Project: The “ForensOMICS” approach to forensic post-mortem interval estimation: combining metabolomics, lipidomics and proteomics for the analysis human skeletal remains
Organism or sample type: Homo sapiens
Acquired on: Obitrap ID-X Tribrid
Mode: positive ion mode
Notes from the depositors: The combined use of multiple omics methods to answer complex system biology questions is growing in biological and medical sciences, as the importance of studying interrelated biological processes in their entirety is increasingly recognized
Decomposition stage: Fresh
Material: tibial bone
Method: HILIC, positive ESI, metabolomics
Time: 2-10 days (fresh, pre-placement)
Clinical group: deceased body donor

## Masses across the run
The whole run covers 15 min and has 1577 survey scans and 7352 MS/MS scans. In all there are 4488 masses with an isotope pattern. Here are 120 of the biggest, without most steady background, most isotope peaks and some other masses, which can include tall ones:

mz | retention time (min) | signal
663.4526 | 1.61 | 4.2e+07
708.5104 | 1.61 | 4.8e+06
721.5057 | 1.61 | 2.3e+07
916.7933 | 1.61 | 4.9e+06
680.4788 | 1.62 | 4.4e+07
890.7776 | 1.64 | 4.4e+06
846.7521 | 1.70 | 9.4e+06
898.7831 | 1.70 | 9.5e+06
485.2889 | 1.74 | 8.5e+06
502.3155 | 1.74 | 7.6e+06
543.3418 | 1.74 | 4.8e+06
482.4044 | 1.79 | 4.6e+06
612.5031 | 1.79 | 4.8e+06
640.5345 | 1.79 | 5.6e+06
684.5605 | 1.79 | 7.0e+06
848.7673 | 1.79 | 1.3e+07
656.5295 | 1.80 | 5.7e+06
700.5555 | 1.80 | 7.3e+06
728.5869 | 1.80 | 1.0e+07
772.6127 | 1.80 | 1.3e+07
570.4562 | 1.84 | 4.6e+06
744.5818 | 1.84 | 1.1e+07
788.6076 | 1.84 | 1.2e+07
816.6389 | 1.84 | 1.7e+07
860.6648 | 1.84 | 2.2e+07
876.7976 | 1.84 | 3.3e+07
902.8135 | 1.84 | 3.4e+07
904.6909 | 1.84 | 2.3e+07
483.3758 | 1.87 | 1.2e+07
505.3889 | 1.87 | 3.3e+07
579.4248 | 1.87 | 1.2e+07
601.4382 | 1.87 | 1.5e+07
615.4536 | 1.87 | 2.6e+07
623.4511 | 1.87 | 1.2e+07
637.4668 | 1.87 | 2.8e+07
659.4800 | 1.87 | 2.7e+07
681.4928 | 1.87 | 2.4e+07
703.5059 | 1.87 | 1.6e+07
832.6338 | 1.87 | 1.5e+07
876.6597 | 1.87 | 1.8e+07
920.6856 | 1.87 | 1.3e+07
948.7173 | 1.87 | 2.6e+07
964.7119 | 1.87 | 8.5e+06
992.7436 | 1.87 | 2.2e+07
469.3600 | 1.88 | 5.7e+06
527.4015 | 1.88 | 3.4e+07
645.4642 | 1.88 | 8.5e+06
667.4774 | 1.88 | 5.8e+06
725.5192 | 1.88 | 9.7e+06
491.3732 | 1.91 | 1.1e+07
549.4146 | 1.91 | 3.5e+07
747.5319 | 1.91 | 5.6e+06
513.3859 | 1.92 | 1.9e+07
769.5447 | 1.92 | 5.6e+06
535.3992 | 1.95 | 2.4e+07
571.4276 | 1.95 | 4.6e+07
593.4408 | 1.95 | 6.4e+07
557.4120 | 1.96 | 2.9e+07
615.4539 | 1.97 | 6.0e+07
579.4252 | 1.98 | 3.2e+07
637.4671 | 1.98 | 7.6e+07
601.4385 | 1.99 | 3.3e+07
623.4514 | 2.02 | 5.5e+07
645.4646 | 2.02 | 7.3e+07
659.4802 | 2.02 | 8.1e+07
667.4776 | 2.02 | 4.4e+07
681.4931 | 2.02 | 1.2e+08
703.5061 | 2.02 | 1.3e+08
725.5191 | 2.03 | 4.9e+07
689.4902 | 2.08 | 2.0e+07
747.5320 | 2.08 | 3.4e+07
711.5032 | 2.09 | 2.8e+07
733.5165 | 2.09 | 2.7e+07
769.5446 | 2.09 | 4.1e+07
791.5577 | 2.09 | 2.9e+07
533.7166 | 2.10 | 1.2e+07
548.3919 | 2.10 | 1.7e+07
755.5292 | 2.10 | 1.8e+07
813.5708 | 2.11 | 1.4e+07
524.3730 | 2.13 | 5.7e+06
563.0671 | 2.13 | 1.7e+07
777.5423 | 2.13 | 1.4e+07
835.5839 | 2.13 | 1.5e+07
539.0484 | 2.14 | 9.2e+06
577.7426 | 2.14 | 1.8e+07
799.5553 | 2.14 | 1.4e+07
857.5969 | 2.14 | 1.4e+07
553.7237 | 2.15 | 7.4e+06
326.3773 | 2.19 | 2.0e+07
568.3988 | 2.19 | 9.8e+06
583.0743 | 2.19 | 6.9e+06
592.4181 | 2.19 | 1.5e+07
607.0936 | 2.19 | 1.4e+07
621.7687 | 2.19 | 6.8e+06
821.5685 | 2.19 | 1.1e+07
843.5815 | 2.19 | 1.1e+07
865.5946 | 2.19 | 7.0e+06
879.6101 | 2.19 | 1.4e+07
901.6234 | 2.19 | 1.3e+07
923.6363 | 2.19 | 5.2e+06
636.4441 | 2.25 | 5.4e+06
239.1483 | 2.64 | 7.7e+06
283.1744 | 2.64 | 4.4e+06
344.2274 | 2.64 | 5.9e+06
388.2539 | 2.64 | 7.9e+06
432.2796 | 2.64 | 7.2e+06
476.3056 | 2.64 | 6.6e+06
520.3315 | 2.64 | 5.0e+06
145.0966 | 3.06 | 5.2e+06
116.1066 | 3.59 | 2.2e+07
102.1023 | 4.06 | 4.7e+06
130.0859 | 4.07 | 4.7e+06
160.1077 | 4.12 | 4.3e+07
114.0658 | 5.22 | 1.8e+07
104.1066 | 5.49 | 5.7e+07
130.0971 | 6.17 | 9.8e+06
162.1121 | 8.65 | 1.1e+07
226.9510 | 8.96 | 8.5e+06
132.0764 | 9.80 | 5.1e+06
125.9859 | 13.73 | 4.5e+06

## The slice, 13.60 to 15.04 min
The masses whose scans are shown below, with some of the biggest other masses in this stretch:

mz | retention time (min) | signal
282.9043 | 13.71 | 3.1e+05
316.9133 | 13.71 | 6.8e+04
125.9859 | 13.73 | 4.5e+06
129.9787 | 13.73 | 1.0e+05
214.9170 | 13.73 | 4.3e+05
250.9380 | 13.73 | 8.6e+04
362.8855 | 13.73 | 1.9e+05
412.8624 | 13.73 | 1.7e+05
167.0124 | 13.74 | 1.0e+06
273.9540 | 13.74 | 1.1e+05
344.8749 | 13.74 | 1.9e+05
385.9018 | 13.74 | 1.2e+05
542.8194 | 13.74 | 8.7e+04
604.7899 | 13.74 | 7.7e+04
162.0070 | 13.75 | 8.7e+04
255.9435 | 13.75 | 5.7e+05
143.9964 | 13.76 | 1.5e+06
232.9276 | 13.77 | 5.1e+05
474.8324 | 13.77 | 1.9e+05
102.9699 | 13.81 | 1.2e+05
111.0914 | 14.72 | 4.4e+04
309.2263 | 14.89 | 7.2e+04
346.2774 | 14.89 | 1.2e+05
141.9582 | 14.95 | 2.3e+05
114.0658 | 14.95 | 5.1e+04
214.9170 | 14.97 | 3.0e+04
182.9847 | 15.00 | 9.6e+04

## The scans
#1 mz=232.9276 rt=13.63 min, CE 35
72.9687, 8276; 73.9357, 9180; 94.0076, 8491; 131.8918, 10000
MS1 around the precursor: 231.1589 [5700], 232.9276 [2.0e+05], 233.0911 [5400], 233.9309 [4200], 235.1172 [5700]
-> Reads as inorganic or metal-containing ion.

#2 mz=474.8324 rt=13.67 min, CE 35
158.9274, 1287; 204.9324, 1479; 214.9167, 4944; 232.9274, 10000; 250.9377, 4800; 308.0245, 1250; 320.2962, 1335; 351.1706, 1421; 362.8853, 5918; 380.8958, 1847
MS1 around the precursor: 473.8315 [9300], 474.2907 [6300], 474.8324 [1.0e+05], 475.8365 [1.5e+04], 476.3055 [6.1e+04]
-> Reads as inorganic or metal-containing ion.

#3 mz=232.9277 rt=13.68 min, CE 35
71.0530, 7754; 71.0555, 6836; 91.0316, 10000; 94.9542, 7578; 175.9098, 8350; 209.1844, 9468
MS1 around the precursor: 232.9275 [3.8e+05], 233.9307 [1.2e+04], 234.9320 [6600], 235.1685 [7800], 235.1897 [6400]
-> Tentative composition C4H3NaO6PS+. A better scan would help confirm this. Some main peaks are unassigned, so the spectrum may be mixed.

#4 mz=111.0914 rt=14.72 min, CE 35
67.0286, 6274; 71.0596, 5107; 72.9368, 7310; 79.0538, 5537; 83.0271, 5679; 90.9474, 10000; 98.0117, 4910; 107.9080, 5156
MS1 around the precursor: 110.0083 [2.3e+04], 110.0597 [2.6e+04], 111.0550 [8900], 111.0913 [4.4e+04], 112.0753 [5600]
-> Tentative composition C6H11N2+. Some main peaks are unassigned, so the spectrum may be mixed.

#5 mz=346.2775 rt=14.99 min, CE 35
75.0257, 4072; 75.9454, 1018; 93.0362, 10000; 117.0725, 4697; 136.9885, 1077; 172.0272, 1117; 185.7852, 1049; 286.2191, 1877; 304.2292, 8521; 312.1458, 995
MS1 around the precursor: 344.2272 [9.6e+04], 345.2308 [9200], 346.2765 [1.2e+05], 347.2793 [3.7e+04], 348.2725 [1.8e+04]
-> Losses from the precursor: C3H6 to 304.2292. Candidate ion formulas, none certain: C19H40NO2S+ 0.11.

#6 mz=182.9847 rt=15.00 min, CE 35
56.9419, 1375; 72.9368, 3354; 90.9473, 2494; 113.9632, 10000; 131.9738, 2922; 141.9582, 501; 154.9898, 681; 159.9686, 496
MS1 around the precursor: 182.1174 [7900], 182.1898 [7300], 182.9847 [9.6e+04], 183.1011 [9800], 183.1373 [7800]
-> Reads as inorganic or metal-containing ion.

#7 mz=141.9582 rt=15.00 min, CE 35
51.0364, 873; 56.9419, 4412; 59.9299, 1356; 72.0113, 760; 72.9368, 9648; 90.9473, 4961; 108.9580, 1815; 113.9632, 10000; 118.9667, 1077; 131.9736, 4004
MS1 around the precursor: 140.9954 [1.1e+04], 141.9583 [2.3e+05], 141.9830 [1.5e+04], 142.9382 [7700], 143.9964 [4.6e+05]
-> Reads as inorganic or metal-containing ion.

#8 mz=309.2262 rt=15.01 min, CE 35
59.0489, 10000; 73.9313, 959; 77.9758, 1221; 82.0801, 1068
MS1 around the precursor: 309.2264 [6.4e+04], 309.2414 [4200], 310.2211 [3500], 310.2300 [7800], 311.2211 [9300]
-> [M+H]+ of C15H32O6; best candidate, uncertain: PPG (5), CC(O)COC(C)COC(C)COC(C)COC(C)CO. Class: Organooxygen compounds.
Candidates for C15H32O6 [M+H]+, with the chance of each:
  58% PPG (5), CC(O)COC(C)COC(C)COC(C)COC(C)CO
  4% CC(O)COCC(C)OC(C)COCC(C)OC(C)CO
  3% CC(O)COC(C)COCC(C)OCC(C)OCC(C)O
  35% none of these
Annotated peaks:
  59.0489: C3H7O+

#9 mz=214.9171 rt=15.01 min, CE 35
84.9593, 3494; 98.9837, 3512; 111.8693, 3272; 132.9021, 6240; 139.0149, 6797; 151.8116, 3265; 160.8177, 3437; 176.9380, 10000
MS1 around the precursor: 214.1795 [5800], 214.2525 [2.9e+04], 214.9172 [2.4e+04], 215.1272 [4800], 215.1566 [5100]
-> Reads as inorganic or metal-containing ion.

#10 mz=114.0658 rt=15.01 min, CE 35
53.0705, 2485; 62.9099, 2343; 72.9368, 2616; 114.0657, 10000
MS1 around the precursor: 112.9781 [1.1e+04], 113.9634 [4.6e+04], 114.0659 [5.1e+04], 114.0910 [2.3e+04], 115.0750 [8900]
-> Tentative composition C4H8N3O+. A better scan would help confirm this. The spectrum may be mixed.

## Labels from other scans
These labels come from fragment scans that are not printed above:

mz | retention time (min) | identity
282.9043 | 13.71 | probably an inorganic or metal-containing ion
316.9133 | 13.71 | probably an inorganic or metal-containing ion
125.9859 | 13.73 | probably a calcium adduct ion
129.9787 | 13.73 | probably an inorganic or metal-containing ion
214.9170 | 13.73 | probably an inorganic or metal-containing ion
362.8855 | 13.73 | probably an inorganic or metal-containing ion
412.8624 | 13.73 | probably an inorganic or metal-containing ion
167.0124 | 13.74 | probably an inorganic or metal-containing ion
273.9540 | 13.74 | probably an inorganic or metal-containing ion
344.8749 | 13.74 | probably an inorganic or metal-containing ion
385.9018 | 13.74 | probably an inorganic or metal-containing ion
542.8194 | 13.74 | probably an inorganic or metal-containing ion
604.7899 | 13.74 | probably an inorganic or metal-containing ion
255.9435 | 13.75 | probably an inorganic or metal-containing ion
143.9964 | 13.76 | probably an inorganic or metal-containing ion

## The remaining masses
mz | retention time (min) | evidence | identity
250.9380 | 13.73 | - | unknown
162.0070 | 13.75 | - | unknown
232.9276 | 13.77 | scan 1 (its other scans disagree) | probably an inorganic or metal-containing ion
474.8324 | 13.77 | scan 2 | probably an inorganic or metal-containing ion
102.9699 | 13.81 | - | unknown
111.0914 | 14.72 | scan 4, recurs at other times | tentatively C6H11N2+ (the spectrum may be mixed) (perhaps background, or a peak's tail)
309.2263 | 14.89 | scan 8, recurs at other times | tentatively PPG (5), C15H32O6 [M+H]+, usually a lab contaminant (perhaps background, or a peak's tail)
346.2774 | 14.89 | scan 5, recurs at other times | unknown (perhaps background, or a peak's tail)
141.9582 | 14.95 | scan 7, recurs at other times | probably an inorganic or metal-containing ion (perhaps background, or a peak's tail)
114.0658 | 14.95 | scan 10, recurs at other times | tentatively C4H8N3O+ (the spectrum may be mixed) (perhaps background, or a peak's tail)
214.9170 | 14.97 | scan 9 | probably an inorganic or metal-containing ion
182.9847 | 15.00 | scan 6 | probably an inorganic or metal-containing ion